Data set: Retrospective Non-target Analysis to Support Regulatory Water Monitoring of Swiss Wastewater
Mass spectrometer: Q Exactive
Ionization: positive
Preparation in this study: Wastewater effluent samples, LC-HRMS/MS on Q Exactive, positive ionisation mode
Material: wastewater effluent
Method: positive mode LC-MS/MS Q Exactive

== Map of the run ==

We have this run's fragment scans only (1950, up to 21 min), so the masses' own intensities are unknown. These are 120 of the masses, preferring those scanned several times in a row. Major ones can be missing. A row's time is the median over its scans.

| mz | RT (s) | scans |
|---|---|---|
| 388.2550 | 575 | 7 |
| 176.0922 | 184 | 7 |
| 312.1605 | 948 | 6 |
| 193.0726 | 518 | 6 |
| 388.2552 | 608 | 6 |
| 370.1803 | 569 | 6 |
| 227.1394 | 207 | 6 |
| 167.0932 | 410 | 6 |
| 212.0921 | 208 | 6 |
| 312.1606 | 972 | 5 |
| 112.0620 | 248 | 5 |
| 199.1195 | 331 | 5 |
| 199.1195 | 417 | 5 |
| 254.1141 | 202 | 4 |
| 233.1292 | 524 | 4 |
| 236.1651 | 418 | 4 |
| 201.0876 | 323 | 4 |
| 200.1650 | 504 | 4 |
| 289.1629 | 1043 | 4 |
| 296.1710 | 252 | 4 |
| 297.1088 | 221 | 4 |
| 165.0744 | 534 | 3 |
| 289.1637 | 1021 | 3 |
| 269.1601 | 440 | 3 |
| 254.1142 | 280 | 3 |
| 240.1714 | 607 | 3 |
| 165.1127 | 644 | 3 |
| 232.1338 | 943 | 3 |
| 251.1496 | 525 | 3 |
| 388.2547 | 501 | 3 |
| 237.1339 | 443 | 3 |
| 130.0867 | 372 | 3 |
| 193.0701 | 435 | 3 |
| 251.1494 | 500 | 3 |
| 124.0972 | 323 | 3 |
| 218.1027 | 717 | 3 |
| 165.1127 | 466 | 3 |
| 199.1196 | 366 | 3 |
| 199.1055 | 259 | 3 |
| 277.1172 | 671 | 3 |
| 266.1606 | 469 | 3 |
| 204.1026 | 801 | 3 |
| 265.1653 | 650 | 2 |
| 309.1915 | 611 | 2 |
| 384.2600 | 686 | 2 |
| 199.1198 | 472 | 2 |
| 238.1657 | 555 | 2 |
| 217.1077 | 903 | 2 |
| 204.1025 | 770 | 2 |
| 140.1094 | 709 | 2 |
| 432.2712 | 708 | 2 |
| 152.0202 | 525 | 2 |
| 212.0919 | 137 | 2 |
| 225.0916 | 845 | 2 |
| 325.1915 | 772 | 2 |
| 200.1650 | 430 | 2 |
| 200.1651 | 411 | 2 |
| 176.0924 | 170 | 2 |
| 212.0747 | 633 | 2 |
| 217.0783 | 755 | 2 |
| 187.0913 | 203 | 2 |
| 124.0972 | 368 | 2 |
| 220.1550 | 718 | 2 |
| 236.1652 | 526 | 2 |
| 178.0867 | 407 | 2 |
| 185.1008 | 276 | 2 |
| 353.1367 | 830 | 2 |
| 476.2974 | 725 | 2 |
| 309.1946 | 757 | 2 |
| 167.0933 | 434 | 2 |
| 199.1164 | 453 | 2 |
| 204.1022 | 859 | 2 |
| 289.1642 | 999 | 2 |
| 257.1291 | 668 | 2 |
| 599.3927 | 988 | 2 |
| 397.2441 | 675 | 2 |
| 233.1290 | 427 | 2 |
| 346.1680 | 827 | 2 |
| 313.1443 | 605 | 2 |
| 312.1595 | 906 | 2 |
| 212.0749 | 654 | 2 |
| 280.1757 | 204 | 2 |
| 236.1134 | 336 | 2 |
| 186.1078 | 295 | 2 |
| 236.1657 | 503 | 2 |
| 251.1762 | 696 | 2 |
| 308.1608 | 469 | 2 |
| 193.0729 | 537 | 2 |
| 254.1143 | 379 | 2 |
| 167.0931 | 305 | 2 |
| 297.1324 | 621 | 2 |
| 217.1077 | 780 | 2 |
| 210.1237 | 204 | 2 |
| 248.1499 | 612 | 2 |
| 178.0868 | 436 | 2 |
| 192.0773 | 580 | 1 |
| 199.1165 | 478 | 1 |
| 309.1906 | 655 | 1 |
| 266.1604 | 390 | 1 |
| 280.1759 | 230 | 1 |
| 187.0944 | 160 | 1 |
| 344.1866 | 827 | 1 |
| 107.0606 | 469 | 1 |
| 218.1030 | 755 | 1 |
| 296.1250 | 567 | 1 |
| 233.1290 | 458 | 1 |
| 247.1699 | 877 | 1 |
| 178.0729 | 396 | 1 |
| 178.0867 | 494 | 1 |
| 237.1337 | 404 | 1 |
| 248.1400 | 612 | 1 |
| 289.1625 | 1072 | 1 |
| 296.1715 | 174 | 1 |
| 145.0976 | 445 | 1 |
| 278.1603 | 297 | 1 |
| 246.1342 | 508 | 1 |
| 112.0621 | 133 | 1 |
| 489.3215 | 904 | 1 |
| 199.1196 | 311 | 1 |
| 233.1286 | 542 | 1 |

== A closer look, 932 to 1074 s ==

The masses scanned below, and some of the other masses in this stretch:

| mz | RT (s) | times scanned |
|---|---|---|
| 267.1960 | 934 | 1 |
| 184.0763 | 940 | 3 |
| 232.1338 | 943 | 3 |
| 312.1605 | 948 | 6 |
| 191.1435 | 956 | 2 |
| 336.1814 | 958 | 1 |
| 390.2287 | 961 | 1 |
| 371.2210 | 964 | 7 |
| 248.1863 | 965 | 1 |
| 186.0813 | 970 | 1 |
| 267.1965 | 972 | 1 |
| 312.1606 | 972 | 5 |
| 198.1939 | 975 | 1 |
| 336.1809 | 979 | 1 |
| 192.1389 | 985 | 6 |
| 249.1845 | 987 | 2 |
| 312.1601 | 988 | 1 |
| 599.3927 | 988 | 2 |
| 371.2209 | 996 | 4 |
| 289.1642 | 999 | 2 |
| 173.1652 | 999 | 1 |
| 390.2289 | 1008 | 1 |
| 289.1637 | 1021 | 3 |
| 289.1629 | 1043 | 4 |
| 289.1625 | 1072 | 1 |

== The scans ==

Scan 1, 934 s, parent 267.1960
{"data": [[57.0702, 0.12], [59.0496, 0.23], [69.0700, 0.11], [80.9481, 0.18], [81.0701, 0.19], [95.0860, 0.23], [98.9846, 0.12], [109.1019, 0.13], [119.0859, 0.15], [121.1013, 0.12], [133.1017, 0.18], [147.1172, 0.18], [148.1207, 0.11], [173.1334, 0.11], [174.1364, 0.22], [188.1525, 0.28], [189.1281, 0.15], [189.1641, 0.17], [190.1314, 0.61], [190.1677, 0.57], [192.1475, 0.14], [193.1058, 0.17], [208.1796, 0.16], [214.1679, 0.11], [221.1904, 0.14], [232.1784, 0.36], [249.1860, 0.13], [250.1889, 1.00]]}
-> C16H27O3+; most likely C16H26O3 as [M+H]+. No structure assigned. Much of the strong signal is not assigned to this ion.

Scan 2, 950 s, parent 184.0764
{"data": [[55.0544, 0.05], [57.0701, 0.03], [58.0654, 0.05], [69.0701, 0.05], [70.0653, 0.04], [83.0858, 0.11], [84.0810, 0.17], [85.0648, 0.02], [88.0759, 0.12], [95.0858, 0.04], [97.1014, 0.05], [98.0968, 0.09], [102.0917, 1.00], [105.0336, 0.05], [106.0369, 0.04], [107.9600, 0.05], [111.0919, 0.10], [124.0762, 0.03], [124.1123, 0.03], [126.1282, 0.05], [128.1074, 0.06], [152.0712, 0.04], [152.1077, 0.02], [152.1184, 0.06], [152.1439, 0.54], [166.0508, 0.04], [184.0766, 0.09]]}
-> By mass alone: 111.0919 C6H11N2+, 105.0336 C7H5O+, 88.0759 C4H10NO+. No confident formula. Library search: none.

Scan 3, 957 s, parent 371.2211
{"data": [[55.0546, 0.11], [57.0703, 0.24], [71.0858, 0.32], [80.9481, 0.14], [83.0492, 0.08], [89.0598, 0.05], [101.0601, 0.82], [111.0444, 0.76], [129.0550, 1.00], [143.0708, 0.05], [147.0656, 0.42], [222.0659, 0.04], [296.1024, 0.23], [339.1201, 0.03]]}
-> By mass alone: 147.0656 C6H11O4+, 143.0708 C7H11O3+, 129.0550 C6H9O3+, 111.0444 C6H7O2+, 101.0601 C5H9O2+, 83.0492 C5H7O+, 71.0858 C5H11+, 57.0703 C4H9+, 55.0546 C4H7+. Formula candidates: C16H36O7P+, score 0.10. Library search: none.

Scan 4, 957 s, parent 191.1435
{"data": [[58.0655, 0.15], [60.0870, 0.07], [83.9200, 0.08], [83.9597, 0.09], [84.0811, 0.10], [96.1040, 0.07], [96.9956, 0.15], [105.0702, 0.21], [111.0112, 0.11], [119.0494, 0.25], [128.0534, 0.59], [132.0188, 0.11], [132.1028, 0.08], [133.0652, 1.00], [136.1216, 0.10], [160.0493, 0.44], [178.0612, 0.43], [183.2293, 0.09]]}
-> By mass alone: 105.0702 C8H9+. No confident formula. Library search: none.

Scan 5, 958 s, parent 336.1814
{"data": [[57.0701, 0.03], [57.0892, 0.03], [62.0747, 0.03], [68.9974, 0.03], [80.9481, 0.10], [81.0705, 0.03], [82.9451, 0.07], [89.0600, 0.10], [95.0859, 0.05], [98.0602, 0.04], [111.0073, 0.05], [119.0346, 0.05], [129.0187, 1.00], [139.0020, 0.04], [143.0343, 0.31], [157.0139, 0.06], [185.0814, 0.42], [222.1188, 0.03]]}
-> Best ion formula, uncertain: C18H26NO5+. This spectrum alone may not be enough to confirm it. Estimated probability 0.65.
Assigned peaks:
  m/z 185.0814 C9H13O4+
  m/z 157.0139 C6H5O5+
  m/z 143.0343 C6H7O4+
  m/z 129.0187 C5H5O4+
  m/z 119.0346 C4H7O4+
  m/z 111.0073 C5H3O3+
  m/z 98.0602 C5H8NO+
  m/z 95.0859 C7H11+

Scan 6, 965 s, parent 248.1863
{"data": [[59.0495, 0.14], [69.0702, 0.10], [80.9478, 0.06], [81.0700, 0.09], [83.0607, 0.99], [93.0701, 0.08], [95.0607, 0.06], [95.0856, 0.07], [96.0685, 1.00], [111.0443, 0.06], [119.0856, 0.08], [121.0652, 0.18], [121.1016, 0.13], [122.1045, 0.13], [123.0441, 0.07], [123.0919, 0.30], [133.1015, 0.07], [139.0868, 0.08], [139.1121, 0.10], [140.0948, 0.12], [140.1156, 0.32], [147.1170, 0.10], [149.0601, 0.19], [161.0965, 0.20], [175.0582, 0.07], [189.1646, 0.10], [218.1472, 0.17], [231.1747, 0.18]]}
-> By mass alone: 123.0919 C7H11N2+, 95.0607 C5H7N2+, 83.0607 C4H7N2+, 69.0702 C5H9+, 59.0495 C3H7O+. No confident formula. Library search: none.

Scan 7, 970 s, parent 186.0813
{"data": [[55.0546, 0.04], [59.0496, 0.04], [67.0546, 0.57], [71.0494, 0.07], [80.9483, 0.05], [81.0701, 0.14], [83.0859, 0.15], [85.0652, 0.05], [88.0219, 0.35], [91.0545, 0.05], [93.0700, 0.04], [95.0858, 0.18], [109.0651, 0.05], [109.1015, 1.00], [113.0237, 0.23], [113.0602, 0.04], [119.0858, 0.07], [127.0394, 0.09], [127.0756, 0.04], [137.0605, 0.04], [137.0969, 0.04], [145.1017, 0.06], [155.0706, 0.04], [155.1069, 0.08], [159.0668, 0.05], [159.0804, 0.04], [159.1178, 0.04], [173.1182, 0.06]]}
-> By mass alone: 109.1015 C8H13+, 95.0858 C7H11+, 91.0545 C7H7+, 83.0859 C6H11+, 81.0701 C6H9+, 67.0546 C5H7+. No confident formula. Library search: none.

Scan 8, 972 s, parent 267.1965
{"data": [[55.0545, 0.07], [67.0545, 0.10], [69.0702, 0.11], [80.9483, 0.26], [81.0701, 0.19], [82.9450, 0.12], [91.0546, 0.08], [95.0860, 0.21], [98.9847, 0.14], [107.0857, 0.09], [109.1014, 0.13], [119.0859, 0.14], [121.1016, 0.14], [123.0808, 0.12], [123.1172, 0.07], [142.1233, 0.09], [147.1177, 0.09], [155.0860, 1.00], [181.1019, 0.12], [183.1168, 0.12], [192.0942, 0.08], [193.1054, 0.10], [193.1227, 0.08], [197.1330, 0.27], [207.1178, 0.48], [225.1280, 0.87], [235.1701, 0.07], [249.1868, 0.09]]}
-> Best ion formula, uncertain: C16H27O3+. This scan alone may not settle the call. Much of the strong signal is not assigned to this ion.

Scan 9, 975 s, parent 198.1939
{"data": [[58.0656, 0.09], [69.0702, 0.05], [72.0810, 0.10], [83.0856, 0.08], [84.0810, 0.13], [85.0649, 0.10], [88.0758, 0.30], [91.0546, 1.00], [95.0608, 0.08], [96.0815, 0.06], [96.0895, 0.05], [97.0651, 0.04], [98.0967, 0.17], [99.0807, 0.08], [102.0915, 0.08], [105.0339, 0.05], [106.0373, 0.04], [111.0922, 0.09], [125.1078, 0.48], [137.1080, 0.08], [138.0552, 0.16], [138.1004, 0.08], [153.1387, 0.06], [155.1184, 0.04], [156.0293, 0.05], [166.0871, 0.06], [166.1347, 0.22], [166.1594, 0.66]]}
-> No confident formula. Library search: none.

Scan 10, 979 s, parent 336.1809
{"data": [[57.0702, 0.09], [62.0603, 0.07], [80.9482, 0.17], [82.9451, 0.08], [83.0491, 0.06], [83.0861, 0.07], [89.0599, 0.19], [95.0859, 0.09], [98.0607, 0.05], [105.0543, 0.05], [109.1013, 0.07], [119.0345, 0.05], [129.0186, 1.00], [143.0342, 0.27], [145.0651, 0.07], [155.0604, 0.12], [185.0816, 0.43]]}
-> Formula candidates: C18H26NO5+, score 0.57. Under C18H26NO5+: peaks explained: 185.0816 C9H13O4+, 145.0651 C10H9O+, 143.0342 C6H7O4+, 129.0186 C5H5O4+, 119.0345 C4H7O4+, 109.1013 C8H13+, 105.0543 C4H9O3+, 98.0607 C5H8NO+, 95.0859 C7H11+, 83.0861 C6H11+, 83.0491 C5H7O+, 62.0603 C2H8NO+, 57.0702 C4H9+. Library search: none.

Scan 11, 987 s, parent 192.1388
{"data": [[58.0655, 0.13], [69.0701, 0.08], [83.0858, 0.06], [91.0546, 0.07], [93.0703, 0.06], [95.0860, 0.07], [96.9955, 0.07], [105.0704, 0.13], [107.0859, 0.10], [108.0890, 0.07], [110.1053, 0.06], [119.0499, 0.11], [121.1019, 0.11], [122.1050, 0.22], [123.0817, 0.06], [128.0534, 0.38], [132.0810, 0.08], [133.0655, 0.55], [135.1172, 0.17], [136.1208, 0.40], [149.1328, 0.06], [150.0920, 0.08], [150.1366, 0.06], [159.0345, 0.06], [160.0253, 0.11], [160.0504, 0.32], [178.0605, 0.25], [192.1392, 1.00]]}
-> C12H18NO+; most likely C12H17NO as [M+H]+. No structure assigned.

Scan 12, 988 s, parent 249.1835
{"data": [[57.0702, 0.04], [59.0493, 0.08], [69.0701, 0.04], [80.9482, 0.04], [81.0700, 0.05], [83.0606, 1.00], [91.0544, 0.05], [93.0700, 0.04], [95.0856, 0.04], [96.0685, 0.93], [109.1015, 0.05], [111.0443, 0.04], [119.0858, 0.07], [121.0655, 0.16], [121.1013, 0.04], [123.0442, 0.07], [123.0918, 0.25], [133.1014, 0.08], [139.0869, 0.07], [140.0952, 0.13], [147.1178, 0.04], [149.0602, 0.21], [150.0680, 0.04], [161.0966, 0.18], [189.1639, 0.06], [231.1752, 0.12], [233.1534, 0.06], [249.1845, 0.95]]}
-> By mass alone: 133.1014 C10H13+, 123.0442 C7H7O2+, 119.0858 C9H11+, 81.0700 C6H9+, 59.0493 C3H7O+. No confident formula. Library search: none.

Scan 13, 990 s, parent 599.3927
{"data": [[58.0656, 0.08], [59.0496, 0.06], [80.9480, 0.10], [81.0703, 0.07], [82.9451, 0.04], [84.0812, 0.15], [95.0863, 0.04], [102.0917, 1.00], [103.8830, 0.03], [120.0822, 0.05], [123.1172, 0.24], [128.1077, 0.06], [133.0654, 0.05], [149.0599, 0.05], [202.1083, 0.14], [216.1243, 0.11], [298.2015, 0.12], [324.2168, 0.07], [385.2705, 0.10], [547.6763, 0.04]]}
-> By mass alone: 128.1077 C7H14NO+, 123.1172 C9H15+, 102.0917 C5H12NO+, 84.0812 C5H10N+, 81.0703 C6H9+, 59.0496 C3H7O+, 58.0656 C3H8N+. Often a marker: 84.0812 (lysine or pipecolate immonium); isomers are possible. Formula candidates: C31H55N2O9+, score 0.09. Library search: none.

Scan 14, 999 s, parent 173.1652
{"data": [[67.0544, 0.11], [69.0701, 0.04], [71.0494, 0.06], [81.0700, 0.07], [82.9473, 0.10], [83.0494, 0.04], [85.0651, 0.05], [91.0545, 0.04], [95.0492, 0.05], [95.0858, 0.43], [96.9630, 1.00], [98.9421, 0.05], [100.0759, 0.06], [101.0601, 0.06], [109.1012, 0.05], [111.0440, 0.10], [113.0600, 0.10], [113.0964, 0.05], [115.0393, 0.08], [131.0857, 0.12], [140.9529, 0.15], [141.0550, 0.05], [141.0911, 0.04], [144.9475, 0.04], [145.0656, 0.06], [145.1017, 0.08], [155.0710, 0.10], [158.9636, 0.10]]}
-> C9H21N2O+; most likely C9H20N2O as [M+H]+. No structure assigned.

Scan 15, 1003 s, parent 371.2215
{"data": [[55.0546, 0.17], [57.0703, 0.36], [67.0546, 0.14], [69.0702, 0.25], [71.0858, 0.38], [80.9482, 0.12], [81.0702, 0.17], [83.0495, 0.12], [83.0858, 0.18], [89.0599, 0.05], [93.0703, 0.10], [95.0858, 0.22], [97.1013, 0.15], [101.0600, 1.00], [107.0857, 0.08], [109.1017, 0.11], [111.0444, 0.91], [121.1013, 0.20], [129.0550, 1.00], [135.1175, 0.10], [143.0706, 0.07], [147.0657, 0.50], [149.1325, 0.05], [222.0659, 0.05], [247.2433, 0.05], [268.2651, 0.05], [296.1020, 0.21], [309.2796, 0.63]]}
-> By mass alone: 147.0657 C6H11O4+, 143.0706 C7H11O3+, 135.1175 C10H15+, 129.0550 C6H9O3+, 121.1013 C9H13+, 111.0444 C6H7O2+, 109.1017 C8H13+, 107.0857 C8H11+, 101.0600 C5H9O2+, 97.1013 C7H13+, 95.0858 C7H11+, 93.0703 C7H9+, 89.0599 C4H9O2+, 83.0858 C6H11+, 83.0495 C5H7O+, 81.0702 C6H9+, 71.0858 C5H11+, 69.0702 C5H9+, 67.0546 C5H7+, 57.0703 C4H9+, 55.0546 C4H7+. No confident formula. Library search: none.

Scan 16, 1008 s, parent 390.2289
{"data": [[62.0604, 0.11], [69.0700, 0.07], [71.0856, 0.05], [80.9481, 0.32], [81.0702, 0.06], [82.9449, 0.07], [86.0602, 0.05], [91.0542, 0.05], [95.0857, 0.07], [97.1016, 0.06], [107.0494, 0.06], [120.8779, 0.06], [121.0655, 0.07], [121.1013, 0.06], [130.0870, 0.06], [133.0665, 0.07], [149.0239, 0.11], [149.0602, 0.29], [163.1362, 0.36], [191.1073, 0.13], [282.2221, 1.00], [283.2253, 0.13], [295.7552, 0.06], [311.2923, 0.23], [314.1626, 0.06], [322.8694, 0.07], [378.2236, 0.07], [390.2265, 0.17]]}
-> By mass alone: 130.0870 C6H12NO2+, 121.1013 C9H13+, 121.0655 C8H9O+, 107.0494 C7H7O+, 97.1016 C7H13+, 95.0857 C7H11+, 91.0542 C7H7+, 86.0602 C4H8NO+, 81.0702 C6H9+, 71.0856 C5H11+, 69.0700 C5H9+, 62.0604 C2H8NO+. No confident formula. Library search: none.

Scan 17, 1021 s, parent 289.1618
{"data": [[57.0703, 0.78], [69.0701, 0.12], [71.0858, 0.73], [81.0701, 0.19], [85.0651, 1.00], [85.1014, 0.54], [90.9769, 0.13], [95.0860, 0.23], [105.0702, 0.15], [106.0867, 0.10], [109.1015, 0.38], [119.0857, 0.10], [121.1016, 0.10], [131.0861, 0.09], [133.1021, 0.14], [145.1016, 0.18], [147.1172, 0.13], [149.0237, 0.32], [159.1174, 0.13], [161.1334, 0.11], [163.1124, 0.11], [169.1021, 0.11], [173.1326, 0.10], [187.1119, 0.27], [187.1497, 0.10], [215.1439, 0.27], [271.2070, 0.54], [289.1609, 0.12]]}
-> By mass alone: 173.1326 C13H17+, 169.1021 C13H13+, 163.1124 C11H15O+, 161.1334 C12H17+, 159.1174 C12H15+, 147.1172 C11H15+, 145.1016 C11H13+, 133.1021 C10H13+, 131.0861 C10H11+, 121.1016 C9H13+, 119.0857 C9H11+, 109.1015 C8H13+, 106.0867 C4H12NO2+, 105.0702 C8H9+, 95.0860 C7H11+, 85.1014 C6H13+, 85.0651 C5H9O+, 81.0701 C6H9+, 71.0858 C5H11+, 69.0701 C5H9+, 57.0703 C4H9+. No confident formula. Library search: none.

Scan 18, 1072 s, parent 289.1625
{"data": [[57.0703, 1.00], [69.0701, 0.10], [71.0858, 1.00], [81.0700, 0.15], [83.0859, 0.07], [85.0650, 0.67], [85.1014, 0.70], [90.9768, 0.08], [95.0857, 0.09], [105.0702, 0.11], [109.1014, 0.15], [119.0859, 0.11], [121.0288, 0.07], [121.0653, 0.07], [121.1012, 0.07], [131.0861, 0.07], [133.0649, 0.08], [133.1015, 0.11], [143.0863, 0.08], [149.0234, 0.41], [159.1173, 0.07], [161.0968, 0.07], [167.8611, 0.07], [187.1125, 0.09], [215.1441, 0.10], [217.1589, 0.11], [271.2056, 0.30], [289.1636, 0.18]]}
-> By mass alone: 159.1173 C12H15+, 143.0863 C11H11+, 133.1015 C10H13+, 133.0649 C9H9O+, 131.0861 C10H11+, 121.1012 C9H13+, 121.0653 C8H9O+, 119.0859 C9H11+, 109.1014 C8H13+, 105.0702 C8H9+, 95.0857 C7H11+, 85.1014 C6H13+, 85.0650 C5H9O+, 83.0859 C6H11+, 81.0700 C6H9+, 71.0858 C5H11+, 69.0701 C5H9+, 57.0703 C4H9+. No confident formula. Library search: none.

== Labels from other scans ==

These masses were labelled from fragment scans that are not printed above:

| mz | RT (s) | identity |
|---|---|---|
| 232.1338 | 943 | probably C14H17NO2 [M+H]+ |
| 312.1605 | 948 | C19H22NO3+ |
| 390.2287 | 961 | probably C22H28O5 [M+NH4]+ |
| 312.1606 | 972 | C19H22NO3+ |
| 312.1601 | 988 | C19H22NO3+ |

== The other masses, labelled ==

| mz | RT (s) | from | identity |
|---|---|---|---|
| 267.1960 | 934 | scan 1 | probably C16H26O3 [M+H]+ (the spectrum may be mixed) |
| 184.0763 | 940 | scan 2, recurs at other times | unassigned (perhaps background, or a peak's tail) |
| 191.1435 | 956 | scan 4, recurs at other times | unassigned (perhaps background, or a peak's tail) |
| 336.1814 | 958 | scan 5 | tentatively C18H26NO5+ |
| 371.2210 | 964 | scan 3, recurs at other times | unassigned (perhaps background, or a peak's tail) |
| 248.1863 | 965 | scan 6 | unassigned |
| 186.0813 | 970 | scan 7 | unassigned |
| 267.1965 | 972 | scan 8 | tentatively C16H27O3+ (the spectrum may be mixed) |
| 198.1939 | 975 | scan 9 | unassigned |
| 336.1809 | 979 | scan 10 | unassigned |
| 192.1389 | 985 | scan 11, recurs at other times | probably C12H17NO [M+H]+ (perhaps background, or a peak's tail) |
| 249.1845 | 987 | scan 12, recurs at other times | unassigned (perhaps background, or a peak's tail) |
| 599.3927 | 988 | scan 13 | unassigned |
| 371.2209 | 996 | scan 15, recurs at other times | unassigned (perhaps background, or a peak's tail) |
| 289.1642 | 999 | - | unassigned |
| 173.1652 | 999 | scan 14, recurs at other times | probably C9H20N2O [M+H]+ (perhaps background, or a peak's tail) |
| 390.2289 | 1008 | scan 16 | unassigned |
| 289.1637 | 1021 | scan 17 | unassigned |
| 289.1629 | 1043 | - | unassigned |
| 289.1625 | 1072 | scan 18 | unassigned |